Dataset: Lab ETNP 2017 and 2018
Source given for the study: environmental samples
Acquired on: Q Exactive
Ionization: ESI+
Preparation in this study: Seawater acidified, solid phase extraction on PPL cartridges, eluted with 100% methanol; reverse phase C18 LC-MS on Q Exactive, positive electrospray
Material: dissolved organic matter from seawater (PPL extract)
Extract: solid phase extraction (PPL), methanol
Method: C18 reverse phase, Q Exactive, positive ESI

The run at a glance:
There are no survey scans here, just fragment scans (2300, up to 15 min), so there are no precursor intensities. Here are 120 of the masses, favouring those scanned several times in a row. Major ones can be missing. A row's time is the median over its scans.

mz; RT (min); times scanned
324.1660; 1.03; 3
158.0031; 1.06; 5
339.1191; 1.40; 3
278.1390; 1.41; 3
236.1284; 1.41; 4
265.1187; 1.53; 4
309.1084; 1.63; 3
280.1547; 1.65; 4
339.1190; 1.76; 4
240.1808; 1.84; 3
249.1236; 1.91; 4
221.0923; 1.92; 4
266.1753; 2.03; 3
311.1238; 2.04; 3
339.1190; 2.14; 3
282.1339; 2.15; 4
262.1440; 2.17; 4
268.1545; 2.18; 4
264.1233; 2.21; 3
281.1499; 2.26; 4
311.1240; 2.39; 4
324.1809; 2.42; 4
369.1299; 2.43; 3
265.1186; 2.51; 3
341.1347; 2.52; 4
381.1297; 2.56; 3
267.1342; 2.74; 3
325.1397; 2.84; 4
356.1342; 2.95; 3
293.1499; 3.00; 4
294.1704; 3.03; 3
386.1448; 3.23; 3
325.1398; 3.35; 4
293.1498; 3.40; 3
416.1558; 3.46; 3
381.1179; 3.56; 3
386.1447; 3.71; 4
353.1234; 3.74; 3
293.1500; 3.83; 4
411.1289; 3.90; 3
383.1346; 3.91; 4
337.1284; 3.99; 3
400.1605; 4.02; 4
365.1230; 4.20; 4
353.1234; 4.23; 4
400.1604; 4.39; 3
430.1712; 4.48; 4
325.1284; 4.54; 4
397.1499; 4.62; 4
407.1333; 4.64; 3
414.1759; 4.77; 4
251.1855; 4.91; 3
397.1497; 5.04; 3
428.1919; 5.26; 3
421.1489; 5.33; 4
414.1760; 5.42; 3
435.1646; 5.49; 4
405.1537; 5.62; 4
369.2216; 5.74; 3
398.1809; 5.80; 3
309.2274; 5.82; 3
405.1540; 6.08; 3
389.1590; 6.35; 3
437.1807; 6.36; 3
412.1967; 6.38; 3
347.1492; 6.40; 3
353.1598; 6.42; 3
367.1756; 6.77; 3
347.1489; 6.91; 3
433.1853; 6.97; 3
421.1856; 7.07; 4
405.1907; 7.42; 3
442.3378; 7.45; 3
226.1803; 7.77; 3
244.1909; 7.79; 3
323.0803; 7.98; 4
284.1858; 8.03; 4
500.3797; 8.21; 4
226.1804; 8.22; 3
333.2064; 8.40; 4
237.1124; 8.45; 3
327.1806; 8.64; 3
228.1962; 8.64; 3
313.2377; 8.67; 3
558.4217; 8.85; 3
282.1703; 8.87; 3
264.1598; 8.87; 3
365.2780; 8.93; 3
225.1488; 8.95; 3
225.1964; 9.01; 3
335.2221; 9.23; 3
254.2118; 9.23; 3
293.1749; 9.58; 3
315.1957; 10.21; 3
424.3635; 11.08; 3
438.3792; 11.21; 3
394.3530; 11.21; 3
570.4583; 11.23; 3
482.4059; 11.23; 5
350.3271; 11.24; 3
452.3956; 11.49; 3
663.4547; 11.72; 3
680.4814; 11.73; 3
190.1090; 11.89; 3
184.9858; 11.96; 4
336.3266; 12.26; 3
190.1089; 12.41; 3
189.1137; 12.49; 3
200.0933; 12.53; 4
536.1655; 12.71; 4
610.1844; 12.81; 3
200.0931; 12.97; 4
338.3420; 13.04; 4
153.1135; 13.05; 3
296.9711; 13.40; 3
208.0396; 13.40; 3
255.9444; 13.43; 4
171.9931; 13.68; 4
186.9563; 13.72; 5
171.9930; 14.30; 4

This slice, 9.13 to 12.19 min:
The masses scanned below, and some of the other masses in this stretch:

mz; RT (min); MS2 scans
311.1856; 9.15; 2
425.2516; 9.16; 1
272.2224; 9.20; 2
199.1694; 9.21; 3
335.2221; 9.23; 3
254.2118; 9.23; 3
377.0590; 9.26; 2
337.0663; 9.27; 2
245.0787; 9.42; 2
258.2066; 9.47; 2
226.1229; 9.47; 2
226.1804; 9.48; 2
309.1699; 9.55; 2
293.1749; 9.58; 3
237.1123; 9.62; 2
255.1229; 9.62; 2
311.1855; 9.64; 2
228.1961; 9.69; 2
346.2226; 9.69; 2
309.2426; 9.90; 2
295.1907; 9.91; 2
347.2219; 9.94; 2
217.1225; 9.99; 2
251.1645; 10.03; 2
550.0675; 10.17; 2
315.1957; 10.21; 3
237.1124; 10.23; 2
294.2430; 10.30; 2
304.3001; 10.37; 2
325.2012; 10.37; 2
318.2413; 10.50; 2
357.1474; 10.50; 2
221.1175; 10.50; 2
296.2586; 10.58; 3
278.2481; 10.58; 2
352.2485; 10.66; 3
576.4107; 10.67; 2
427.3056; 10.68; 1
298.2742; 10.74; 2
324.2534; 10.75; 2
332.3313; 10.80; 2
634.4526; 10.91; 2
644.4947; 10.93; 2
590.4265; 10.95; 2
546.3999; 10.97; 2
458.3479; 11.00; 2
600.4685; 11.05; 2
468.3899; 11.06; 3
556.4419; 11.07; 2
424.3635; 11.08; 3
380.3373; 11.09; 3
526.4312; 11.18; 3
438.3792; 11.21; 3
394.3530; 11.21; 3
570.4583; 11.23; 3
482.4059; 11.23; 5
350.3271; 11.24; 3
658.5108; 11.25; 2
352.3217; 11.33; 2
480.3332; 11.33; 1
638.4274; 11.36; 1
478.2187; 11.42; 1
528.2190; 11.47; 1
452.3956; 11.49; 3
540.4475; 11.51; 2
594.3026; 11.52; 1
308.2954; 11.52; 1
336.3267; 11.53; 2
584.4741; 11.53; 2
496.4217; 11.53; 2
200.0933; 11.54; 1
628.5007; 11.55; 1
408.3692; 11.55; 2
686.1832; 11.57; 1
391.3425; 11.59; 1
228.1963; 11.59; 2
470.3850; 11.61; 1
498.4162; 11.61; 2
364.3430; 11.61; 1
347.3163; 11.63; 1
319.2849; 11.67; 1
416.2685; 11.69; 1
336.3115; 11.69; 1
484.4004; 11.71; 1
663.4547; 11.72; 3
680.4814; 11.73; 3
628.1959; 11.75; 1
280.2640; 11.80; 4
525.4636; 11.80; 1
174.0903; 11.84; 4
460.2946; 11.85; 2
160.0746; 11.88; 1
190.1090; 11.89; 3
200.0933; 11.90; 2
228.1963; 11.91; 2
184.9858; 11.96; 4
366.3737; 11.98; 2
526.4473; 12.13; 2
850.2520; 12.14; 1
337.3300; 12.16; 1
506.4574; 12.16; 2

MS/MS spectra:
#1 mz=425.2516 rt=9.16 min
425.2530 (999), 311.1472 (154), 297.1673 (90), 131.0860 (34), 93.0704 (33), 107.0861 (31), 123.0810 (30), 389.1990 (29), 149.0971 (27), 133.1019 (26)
Ranked ion formulas (unconfirmed): C21H38NaO7+, score 0.48. Fragments with one fitting formula: 133.1019 C10H13+, 131.0860 C10H11+, 123.0810 C8H11O+, 107.0861 C8H11+, 93.0704 C7H9+.

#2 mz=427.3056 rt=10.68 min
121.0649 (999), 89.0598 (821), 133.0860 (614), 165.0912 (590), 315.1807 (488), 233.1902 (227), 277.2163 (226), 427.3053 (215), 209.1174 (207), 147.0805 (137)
[M+H]+ of C24H42O6, probably CC(C)(C)CC(C)(C)c1ccc(OCCOCCOCCOCCOCCO)cc1.
Annotated peaks: 121.0649 C8H9O+; 147.0805 C10H11O+; 165.0912 C10H13O2+; 209.1174 C12H17O3+; 233.1902 C16H25O+; 277.2163 C18H29O2+; 315.1807 C16H27O6+; 427.3053 precursor
Ranked candidates for C24H42O6 [M+H]+: CC(C)(C)CC(C)(C)c1ccc(OCCOCCOCCOCCOCCO)cc1 (71%); other (29%)

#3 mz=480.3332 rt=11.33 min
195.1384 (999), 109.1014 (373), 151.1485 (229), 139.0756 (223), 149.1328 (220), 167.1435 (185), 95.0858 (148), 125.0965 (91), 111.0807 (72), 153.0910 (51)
Tentative composition C27H46NO6+.
Annotated peaks: 95.0858 C7H11+; 109.1014 C8H13+; 111.0807 C7H11O+; 125.0965 C8H13O+; 139.0756 C8H11O2+; 149.1328 C11H17+; 151.1485 C11H19+; 153.0910 C9H13O2+; 167.1435 C11H19O+; 195.1384 C12H19O2+

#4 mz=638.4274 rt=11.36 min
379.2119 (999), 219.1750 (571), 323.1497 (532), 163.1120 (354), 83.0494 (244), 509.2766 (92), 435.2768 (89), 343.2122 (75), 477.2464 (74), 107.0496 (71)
C35H60NO9+; most likely C35H56O9 as [M+NH4]+. No structure assigned.
Annotated peaks: 83.0494 C5H7O+; 107.0496 C7H7O+; 163.1120 C11H15O+; 219.1750 C15H23O+; 323.1497 C17H23O6+; 343.2122 C18H31O6+; 379.2119 C21H31O6+; 509.2766 C27H41O9+

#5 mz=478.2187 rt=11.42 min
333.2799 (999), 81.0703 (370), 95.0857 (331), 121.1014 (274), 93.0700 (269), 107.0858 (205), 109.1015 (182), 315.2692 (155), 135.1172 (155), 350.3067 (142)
Fragments with one fitting formula: 135.1172 C10H15+, 121.1014 C9H13+, 109.1015 C8H13+, 107.0858 C8H11+, 95.0857 C7H11+, 93.0700 C7H9+, 81.0703 C6H9+.

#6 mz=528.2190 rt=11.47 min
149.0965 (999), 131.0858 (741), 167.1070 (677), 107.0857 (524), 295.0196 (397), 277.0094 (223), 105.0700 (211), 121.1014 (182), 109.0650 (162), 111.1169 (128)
Ranked ion formulas (unconfirmed): C23H34N3O11+, score 0.56. The first would be C23H33N3O11 as [M+H]+. Under C23H34N3O11+: assigned product ions: 295.0196 C11H7N2O8+, 167.1070 C10H15O2+, 149.0965 C10H13O+, 131.0858 C10H11+, 121.1014 C9H13+, 111.1169 C8H15+, 109.0650 C7H9O+, 107.0857 C8H11+, 105.0700 C8H9+.

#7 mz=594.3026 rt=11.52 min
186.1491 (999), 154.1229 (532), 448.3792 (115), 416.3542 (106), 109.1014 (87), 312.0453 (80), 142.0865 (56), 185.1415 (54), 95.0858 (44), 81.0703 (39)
Fragments with one fitting formula: 154.1229 C9H16NO+, 142.0865 C7H12NO2+, 109.1014 C8H13+.

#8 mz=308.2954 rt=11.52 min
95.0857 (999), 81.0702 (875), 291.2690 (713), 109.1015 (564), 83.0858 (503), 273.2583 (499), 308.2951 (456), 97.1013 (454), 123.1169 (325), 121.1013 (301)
Tentatively the lipid FA 20:2 amide (C20H37NO, [M+H]+).
Annotated peaks: 81.0702 C6H9+; 83.0858 C6H11+; 95.0857 C7H11+; 97.1013 C7H13+; 109.1015 C8H13+; 121.1013 C9H13+; 123.1169 C9H15+; 273.2583 C20H33+ loss of H2O + NH3; 291.2690 C20H35O+ loss of NH3; 308.2951 precursor

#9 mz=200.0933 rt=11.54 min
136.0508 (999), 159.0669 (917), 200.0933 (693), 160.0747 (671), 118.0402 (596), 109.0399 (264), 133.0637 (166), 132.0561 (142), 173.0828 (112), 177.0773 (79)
Composition C10H10N5+; not identified further.
Annotated peaks: 118.0402 C6H4N3+ loss of C4H6N2; 132.0561 C7H6N3+ loss of C3H4N2; 133.0637 C7H7N3+•; 159.0669 C8H7N4+ loss of C2H3N; 160.0747 C8H8N4+•; 173.0828 C9H9N4+ loss of HCN; 200.0933 precursor

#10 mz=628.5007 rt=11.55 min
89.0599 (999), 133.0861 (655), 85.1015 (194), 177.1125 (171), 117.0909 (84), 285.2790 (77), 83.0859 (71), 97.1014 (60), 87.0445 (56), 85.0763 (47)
[M+NH4]+ of C32H66O10; a weak lead is CCCCCCCCCCCCCCOCCOCCOCCOCCOCCOCCOCCOCCOCCO or something close to it.
Annotated peaks: 83.0859 C6H11+; 85.1015 C6H13+; 87.0445 C4H7O2+; 89.0599 C4H9O2+; 97.1014 C7H13+; 117.0909 C6H13O2+; 133.0861 C6H13O3+; 177.1125 C8H17O4+; 285.2790 C18H37O2+

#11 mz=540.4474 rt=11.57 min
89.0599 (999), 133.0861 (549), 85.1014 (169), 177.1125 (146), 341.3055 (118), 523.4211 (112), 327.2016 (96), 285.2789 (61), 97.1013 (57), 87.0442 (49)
[M+NH4]+ of C28H58O8; a weak lead is CCCCCCCCCCCCCCOCCOCCOCCOCCOCCOCCOCCO or something close to it.
Annotated peaks: 85.1014 C6H13+; 87.0442 C4H7O2+; 97.1013 C7H13+; 285.2789 C18H37O2+; 327.2016 C14H31O8+; 523.4211 C28H59O8+ loss of NH3

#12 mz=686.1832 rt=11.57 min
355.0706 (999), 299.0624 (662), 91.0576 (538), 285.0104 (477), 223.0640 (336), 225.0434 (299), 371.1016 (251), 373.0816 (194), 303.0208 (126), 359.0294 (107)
Reads as siloxane background ion.

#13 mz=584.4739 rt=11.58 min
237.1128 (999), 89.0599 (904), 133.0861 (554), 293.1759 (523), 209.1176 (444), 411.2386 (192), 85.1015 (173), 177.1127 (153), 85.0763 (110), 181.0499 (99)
Tentative composition C30H66NO9+.
Annotated peaks: 85.1015 C6H13+; 89.0599 C4H9O2+; 133.0861 C6H13O3+; 177.1127 C8H17O4+; 181.0499 C9H9O4+; 209.1176 C12H17O3+; 237.1128 C13H17O4+; 293.1759 C17H25O4+
Ranked candidates for C30H62O9 [M+NH4]+: CCCCCCCCCCCCCCOCCOCCOCCOCCOCCOCCOCCOCCO (18%); other (82%)

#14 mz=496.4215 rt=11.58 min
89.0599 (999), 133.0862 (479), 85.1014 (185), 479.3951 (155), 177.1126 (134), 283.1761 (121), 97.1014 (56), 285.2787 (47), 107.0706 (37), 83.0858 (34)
[M+NH4]+ of C26H54O7; a weak lead is 3,6,9,12,15,18-Hexaoxadotriacontan-1-ol, CCCCCCCCCCCCCCOCCOCCOCCOCCOCCOCCO or something close to it. Likely class: Organooxygen compounds.
Annotated peaks: 85.1014 C6H13+; 97.1014 C7H13+; 283.1761 C12H27O7+; 479.3951 C26H55O7+ loss of NH3

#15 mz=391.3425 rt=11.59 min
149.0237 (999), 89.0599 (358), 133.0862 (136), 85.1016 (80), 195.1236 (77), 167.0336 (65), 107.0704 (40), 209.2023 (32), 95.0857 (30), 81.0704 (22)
Composition C22H47O5+; not identified further.

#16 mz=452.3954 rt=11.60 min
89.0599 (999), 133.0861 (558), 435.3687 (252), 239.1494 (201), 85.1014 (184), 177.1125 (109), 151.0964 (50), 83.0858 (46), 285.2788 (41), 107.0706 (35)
[M+NH4]+ of C24H50O6; a weak lead is CCCCCCCCCCCCCCOCCOCCOCCOCCOCCO or something close to it. Likely class: Organooxygen compounds.
Annotated peaks: 83.0858 C6H11+; 85.1014 C6H13+; 151.0964 C6H15O4+; 239.1494 C10H23O6+; 435.3687 C24H51O6+ loss of NH3

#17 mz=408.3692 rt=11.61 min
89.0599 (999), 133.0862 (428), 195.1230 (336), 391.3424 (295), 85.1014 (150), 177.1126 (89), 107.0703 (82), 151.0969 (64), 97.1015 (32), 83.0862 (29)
[M+NH4]+ of C22H46O5; a weak lead is 2-[2-[2-(2-tetradecoxyethoxy)ethoxy]ethoxy]ethanol, CCCCCCCCCCCCCCOCCOCCOCCOCCO or something close to it. Likely class: Organooxygen compounds.
Annotated peaks: 85.1014 C6H13+; 107.0703 C4H11O3+; 151.0969 C6H15O4+; 195.1230 C8H19O5+; 391.3424 C22H47O5+ loss of NH3

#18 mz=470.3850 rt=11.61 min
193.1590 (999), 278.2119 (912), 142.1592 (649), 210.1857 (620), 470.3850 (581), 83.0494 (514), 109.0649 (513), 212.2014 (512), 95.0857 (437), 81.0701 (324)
Tentative composition C27H52NO5+. A better scan would help confirm this.
Annotated peaks: 81.0701 C6H9+; 83.0494 C5H7O+; 95.0857 C7H11+; 109.0649 C7H9O+; 193.1590 C13H21O+; 210.1857 C13H24NO+; 212.2014 C13H26NO+; 470.3850 precursor

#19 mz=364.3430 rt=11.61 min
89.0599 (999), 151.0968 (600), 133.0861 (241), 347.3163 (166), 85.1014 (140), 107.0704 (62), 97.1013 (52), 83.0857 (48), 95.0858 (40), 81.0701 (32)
[M+NH4]+ of C20H42O4; a weak lead is 2-[2-(2-tetradecoxyethoxy)ethoxy]ethanol, CCCCCCCCCCCCCCOCCOCCOCCO or something close to it.
Annotated peaks: 83.0857 C6H11+; 85.1014 C6H13+; 95.0858 C7H11+; 97.1013 C7H13+; 107.0704 C4H11O3+; 151.0968 C6H15O4+; 347.3163 C20H43O4+ loss of NH3

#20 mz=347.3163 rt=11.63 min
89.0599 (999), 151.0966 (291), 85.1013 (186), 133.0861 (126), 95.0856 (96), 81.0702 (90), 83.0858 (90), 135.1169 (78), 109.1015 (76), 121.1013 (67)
Elutes with scan 19, and the two masses fit one molecule, C20H42O4, as [M+NH4]+ there and [M+H]+ here. [M+H]+ of C20H42O4; a weak lead is 2-[2-(2-tetradecoxyethoxy)ethoxy]ethanol, CCCCCCCCCCCCCCOCCOCCOCCO or something close to it. Likely class: Organooxygen compounds.
Annotated peaks: 81.0702 C6H9+; 83.0858 C6H11+; 85.1013 C6H13+; 95.0856 C7H11+; 109.1015 C8H13+; 121.1013 C9H13+; 135.1169 C10H15+; 151.0966 C6H15O4+

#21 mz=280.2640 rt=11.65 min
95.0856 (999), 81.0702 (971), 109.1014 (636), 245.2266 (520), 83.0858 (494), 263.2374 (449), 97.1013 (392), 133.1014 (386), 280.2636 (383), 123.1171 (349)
Probably FA 18:2 amide, C18H33NO, as [M+H]+.
Annotated peaks: 81.0702 C6H9+; 83.0858 C6H11+; 95.0856 C7H11+; 97.1013 C7H13+; 109.1014 C8H13+; 123.1171 C9H15+; 133.1014 C10H13+; 245.2266 C18H29+ loss of H2O + NH3; 263.2374 C18H31O+ loss of NH3; 280.2636 precursor

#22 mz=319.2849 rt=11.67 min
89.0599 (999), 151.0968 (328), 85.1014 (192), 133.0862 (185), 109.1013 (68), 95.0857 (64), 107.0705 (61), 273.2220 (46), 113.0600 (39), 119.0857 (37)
[M+H]+ of C18H38O4; probably Triethylene Glycol Monododecyl Ether, CCCCCCCCCCCCOCCOCCOCCO or a near isomer.
Annotated peaks: 85.1014 C6H13+; 95.0857 C7H11+; 107.0705 C4H11O3+; 109.1013 C8H13+; 151.0968 C6H15O4+

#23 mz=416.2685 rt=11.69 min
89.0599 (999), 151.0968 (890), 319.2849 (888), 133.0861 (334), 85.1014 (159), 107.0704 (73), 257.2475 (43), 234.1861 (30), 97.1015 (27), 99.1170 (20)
[M+NH4]+ of C18H38O7S; probably 2-[2-(2-dodecoxyethoxy)ethoxy]ethyl hydrogen sulfate, CCCCCCCCCCCCOCCOCCOCCOS(=O)(=O)O or a near isomer.
Annotated peaks: 85.1014 C6H13+; 89.0599 C4H9O2+; 107.0704 C4H11O3+; 133.0861 C6H13O3+; 151.0968 C6H15O4+; 257.2475 C16H33O2+; 319.2849 C18H39O4+ loss of H3NO3S

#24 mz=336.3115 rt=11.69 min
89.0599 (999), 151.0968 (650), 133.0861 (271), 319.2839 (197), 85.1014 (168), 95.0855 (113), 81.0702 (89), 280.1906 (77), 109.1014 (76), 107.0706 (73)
Elutes with scan 22, and together they fit one molecule, C18H38O4, as [M+H]+ there and [M+NH4]+ here. [M+NH4]+ of C18H38O4; a weak lead is Triethylene Glycol Monododecyl Ether, CCCCCCCCCCCCOCCOCCOCCO or something close to it.
Annotated peaks: 81.0702 C6H9+; 85.1014 C6H13+; 95.0855 C7H11+; 107.0706 C4H11O3+; 109.1014 C8H13+; 151.0968 C6H15O4+; 319.2839 C18H39O4+ loss of NH3

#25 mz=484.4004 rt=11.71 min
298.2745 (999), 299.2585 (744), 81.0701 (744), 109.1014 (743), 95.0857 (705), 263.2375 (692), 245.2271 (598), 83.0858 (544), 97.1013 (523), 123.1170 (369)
Tentative composition C28H54NO5+. A better scan would help confirm this.
Annotated peaks: 81.0701 C6H9+; 83.0858 C6H11+; 95.0857 C7H11+; 97.1013 C7H13+; 109.1014 C8H13+; 123.1170 C9H15+; 245.2271 C18H29+; 263.2375 C18H31O+; 298.2745 C18H36NO2+; 299.2585 C18H35O3+

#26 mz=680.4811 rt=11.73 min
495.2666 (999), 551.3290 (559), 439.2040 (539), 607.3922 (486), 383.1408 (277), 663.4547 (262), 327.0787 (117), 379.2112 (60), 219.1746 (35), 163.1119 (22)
[M+NH4]+ of C42H63O4P, probably Tris(2,4-di-tert-butylphenyl)phosphate, CC(C)(C)c1ccc(OP(=O)(Oc2ccc(C(C)(C)C)cc2C(C)(C)C)Oc2ccc(C(C)(C)C)cc2C(C)(C)C)c(C(C)(C)C)c1. Likely class: Organic phosphoric acids and derivatives.
Annotated peaks: 327.0787 C18H16O4P+; 383.1408 C22H24O4P+; 439.2040 C26H32O4P+; 495.2666 C30H40O4P+; 551.3290 C34H48O4P+; 607.3922 C38H56O4P+ loss of C4H11N; 663.4547 C42H64O4P+ loss of NH3
Ranked candidates for C42H63O4P [M+NH4]+: Tris(2,4-di-tert-butylphenyl)phosphate, CC(C)(C)c1ccc(OP(=O)(Oc2ccc(C(C)(C)C)cc2C(C)(C)C)Oc2ccc(C(C)(C)C)cc2C(C)(C)C)c(C(C)(C)C)c1 (84%); other (16%)

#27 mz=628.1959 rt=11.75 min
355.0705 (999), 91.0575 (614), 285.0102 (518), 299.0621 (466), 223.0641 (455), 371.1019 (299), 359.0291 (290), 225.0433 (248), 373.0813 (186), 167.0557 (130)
Reads as siloxane background ion.

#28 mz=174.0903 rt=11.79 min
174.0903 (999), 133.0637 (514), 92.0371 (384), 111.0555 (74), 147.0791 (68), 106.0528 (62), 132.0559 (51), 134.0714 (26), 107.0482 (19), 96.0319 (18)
Mass differences fit HCN to 147.0791. Fragments with one fitting formula: 134.0714 C7H8N3+, 132.0559 C7H6N3+.

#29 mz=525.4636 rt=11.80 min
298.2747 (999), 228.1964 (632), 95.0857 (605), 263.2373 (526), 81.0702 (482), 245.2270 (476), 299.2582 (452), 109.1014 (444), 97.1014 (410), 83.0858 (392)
Composition C31H61N2O4+; not identified further. Likely class: Fatty Acyls. A better scan would help confirm this.
Annotated peaks: 81.0702 C6H9+; 83.0858 C6H11+; 95.0857 C7H11+; 97.1014 C7H13+; 109.1014 C8H13+; 228.1964 C13H26NO2+; 245.2270 C18H29+; 263.2373 C18H31O+; 298.2747 C18H36NO2+; 299.2582 C18H35O3+

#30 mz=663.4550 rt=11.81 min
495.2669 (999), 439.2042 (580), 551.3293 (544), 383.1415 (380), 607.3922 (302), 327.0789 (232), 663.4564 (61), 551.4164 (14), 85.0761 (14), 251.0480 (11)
Elutes with scan 26, and together they fit one molecule, C42H63O4P, as [M+NH4]+ there and [M+H]+ here. Neutral formula C42H63O4P ([M+H]+); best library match Tris(2,4-di-tert-butylphenyl)phosphate, SMILES CC(C)(C)c1ccc(OP(=O)(Oc2ccc(C(C)(C)C)cc2C(C)(C)C)Oc2ccc(C(C)(C)C)cc2C(C)(C)C)c(C(C)(C)C)c1.
Annotated peaks: 383.1415 C22H24O4P+; 439.2042 C26H32O4P+; 495.2669 C30H40O4P+; 551.3293 C34H48O4P+; 607.3922 C38H56O4P+ loss of C4H8; 663.4564 precursor

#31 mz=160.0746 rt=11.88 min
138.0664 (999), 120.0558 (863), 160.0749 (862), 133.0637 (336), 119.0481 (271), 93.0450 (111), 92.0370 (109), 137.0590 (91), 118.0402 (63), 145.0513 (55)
Mass differences fit HCN to 133.0637. Fragments with one fitting formula: 145.0513 C7H5N4+, 120.0558 C6H6N3+, 118.0402 C6H4N3+, 93.0450 C5H5N2+.

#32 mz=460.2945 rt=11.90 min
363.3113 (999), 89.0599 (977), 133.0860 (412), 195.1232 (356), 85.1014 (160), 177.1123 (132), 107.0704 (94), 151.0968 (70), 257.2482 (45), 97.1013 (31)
[M+NH4]+ of C20H42O8S; probably CCCCCCCCCCCCOCCOCCOCCOCCOS(=O)(=O)O or a near isomer.
Annotated peaks: 85.1014 C6H13+; 89.0599 C4H9O2+; 107.0704 C4H11O3+; 133.0860 C6H13O3+; 151.0968 C6H15O4+; 177.1123 C8H17O4+; 195.1232 C8H19O5+; 257.2482 C16H33O2+; 363.3113 C20H43O5+ loss of H3NO3S

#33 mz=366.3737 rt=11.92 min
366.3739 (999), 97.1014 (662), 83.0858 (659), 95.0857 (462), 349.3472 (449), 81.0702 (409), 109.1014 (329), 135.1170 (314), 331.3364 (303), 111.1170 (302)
C24H48NO+; most likely C24H47NO as [M+H]+. No structure assigned.
Annotated peaks: 81.0702 C6H9+; 83.0858 C6H11+; 95.0857 C7H11+; 97.1014 C7H13+; 109.1014 C8H13+; 111.1170 C8H15+; 135.1170 C10H15+; 331.3364 C24H43+ loss of H2O + NH3; 349.3472 C24H45O+ loss of NH3; 366.3739 precursor

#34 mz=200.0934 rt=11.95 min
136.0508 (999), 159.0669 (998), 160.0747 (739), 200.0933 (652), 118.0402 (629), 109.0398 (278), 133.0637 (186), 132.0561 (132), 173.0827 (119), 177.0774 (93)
Composition C10H10N5+; not identified further.
Annotated peaks: 118.0402 C6H4N3+ loss of C4H6N2; 132.0561 C7H6N3+ loss of C3H4N2; 133.0637 C7H7N3+•; 159.0669 C8H7N4+ loss of C2H3N; 160.0747 C8H8N4+•; 173.0827 C9H9N4+ loss of HCN; 200.0933 precursor

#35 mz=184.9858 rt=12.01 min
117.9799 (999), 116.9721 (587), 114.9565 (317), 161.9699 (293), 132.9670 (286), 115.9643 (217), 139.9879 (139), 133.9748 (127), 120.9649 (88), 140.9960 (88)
Reads as inorganic or metal-containing ion.

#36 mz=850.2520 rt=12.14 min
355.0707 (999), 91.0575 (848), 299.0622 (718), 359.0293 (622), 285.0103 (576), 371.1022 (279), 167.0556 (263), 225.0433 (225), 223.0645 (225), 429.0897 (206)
Reads as siloxane background ion.

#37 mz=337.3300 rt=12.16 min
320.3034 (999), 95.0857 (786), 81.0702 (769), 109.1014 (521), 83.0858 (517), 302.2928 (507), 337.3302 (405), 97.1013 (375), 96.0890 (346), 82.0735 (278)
Composition C22H42NO+; not identified further. What was isolated is the M+1 isotope of that ion.

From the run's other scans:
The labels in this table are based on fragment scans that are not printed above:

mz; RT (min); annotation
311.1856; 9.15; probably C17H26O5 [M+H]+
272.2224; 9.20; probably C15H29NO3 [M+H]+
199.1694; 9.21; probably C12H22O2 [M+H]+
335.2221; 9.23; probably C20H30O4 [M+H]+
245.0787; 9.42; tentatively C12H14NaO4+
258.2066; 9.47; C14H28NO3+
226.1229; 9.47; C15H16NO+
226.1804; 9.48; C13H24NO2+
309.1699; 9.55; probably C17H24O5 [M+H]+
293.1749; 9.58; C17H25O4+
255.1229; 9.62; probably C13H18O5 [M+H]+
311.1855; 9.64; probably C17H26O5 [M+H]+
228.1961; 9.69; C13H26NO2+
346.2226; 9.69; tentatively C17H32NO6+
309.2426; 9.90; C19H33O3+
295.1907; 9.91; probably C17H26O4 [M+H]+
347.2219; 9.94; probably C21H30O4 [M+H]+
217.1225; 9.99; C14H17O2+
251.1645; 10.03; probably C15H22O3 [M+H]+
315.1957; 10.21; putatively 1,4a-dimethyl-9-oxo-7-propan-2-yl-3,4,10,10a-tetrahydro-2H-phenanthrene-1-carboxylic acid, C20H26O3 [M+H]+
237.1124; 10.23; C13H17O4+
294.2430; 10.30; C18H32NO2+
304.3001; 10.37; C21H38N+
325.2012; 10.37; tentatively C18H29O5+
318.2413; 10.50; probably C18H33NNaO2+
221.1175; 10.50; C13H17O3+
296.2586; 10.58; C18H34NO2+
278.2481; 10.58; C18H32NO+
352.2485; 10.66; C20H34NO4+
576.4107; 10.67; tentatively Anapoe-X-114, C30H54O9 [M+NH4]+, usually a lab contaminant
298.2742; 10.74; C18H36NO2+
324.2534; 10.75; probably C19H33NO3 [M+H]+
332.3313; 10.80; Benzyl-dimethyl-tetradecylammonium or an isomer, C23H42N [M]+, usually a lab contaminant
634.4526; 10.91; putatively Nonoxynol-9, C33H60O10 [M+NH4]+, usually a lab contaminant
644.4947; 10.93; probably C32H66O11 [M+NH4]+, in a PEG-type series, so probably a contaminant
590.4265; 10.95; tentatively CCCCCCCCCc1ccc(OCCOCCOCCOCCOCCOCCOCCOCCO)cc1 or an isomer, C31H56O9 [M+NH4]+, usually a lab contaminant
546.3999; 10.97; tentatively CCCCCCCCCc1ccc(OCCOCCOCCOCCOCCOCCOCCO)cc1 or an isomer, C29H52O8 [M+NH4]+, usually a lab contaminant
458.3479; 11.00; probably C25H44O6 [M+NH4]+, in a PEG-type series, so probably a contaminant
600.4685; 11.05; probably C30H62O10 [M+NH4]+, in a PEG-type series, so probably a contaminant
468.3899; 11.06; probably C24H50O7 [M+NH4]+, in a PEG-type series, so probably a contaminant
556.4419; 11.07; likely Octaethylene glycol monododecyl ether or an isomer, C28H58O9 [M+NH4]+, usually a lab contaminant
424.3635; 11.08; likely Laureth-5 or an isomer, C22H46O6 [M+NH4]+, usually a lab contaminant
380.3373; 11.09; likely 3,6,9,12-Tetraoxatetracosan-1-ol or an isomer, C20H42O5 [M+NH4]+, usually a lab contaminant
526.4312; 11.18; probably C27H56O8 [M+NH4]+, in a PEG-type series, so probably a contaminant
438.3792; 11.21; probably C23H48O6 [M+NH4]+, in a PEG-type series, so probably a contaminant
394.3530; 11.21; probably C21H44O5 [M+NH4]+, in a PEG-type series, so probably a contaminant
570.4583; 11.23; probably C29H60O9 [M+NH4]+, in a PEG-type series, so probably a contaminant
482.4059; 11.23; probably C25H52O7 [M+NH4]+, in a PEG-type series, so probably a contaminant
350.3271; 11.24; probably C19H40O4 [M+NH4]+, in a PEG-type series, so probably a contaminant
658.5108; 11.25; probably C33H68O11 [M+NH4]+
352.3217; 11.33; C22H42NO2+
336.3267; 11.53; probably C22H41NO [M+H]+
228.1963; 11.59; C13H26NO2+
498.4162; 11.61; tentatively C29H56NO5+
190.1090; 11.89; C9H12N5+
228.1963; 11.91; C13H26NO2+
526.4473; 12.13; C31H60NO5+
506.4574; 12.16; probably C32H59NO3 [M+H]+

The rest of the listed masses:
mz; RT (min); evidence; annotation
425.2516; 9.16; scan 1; unlabelled
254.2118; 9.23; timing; probably [M+H-H2O]+ of the molecule that gives 272.2224 (C15H29NO3)
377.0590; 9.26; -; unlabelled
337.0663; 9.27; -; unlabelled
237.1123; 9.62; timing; probably [M+H-H2O]+ of the molecule that gives 255.1229 (C13H18O5)
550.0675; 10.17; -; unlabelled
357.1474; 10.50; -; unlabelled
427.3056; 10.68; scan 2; likely CC(C)(C)CC(C)(C)c1ccc(OCCOCCOCCOCCOCCO)cc1, C24H42O6 [M+H]+, usually a lab contaminant
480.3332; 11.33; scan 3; tentatively C27H46NO6+
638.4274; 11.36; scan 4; probably C35H56O9 [M+NH4]+
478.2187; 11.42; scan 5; unlabelled
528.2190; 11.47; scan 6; unlabelled
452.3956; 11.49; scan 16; tentatively CCCCCCCCCCCCCCOCCOCCOCCOCCOCCO or an isomer, C24H50O6 [M+NH4]+, usually a lab contaminant
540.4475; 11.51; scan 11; tentatively CCCCCCCCCCCCCCOCCOCCOCCOCCOCCOCCOCCO or an isomer, C28H58O8 [M+NH4]+, usually a lab contaminant
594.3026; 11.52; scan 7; unlabelled
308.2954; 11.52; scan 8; tentatively FA 20:2 amide, C20H37NO [M+H]+
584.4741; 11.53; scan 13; tentatively C30H66NO9+, in a PEG-type series, so probably a contaminant
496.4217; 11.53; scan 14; tentatively 3,6,9,12,15,18-Hexaoxadotriacontan-1-ol or an isomer, C26H54O7 [M+NH4]+, usually a lab contaminant
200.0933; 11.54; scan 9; C10H10N5+
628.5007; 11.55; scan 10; tentatively CCCCCCCCCCCCCCOCCOCCOCCOCCOCCOCCOCCOCCOCCO or an isomer, C32H66O10 [M+NH4]+, usually a lab contaminant
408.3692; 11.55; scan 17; tentatively 2-[2-[2-(2-tetradecoxyethoxy)ethoxy]ethoxy]ethanol or an isomer, C22H46O5 [M+NH4]+, usually a lab contaminant
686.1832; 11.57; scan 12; probably a siloxane background ion
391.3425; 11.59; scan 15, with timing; probably [M+H]+ of the molecule that gives 408.3692 (C22H46O5), usually a lab contaminant
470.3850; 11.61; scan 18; tentatively C27H52NO5+
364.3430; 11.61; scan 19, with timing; probably [M+NH4]+ of the molecule that gives 347.3163 (tentatively 2-[2-(2-tetradecoxyethoxy)ethoxy]ethanol or an isomer), usually a lab contaminant
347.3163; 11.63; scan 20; tentatively 2-[2-(2-tetradecoxyethoxy)ethoxy]ethanol or an isomer, C20H42O4 [M+H]+, usually a lab contaminant
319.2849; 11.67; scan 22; likely Triethylene Glycol Monododecyl Ether or an isomer, C18H38O4 [M+H]+, usually a lab contaminant
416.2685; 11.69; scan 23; likely 2-[2-(2-dodecoxyethoxy)ethoxy]ethyl hydrogen sulfate or an isomer, C18H38O7S [M+NH4]+, usually a lab contaminant
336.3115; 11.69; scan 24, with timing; probably [M+NH4]+ of the molecule that gives 319.2849 (likely Triethylene Glycol Monododecyl Ether or an isomer), usually a lab contaminant
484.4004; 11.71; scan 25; tentatively C28H54NO5+
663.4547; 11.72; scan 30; putatively Tris(2,4-di-tert-butylphenyl)phosphate, C42H63O4P [M+H]+, usually a lab contaminant
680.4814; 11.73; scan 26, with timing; probably [M+NH4]+ of the molecule that gives 663.4547 (putatively Tris(2,4-di-tert-butylphenyl)phosphate), usually a lab contaminant
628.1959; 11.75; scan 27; probably a siloxane background ion
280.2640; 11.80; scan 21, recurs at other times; likely FA 18:2 amide, C18H33NO [M+H]+ (perhaps background, or a peak's tail)
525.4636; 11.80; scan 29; probably C31H61N2O4+
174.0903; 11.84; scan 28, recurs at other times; unlabelled (perhaps background, or a peak's tail)
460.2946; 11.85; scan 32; likely CCCCCCCCCCCCOCCOCCOCCOCCOS(=O)(=O)O or an isomer, C20H42O8S [M+NH4]+, usually a lab contaminant
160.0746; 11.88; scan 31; unlabelled
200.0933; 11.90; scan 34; C10H10N5+
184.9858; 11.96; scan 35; probably an inorganic or metal-containing ion
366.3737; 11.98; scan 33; probably C24H47NO [M+H]+
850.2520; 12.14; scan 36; probably a siloxane background ion
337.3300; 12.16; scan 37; perhaps an isotope peak of C22H42NO+

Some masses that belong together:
- At 9.20 min, 2 masses probably come from one molecule, C15H29NO3: 272.2224 [M+H]+ and 254.2118 [M+H-H2O]+.
- At 9.62 min, 2 masses probably come from one molecule, C13H18O5: 255.1229 [M+H]+ and 237.1123 [M+H-H2O]+.
- At 11.55 min, 2 masses probably come from one molecule, tentatively 2-[2-[2-(2-tetradecoxyethoxy)ethoxy]ethoxy]ethanol or an isomer (C22H46O5), usually a lab contaminant: 408.3692 [M+NH4]+ and 391.3425 [M+H]+.
- At 11.63 min, 2 masses probably come from one molecule, tentatively 2-[2-(2-tetradecoxyethoxy)ethoxy]ethanol or an isomer (C20H42O4), usually a lab contaminant: 347.3163 [M+H]+ and 364.3430 [M+NH4]+.
- At 11.67 min, 2 masses probably come from one molecule, likely Triethylene Glycol Monododecyl Ether or an isomer (C18H38O4), usually a lab contaminant: 319.2849 [M+H]+ and 336.3115 [M+NH4]+.
- At 11.72 min, 2 masses probably come from one molecule, putatively Tris(2,4-di-tert-butylphenyl)phosphate (C42H63O4P), usually a lab contaminant: 663.4547 [M+H]+ and 680.4814 [M+NH4]+.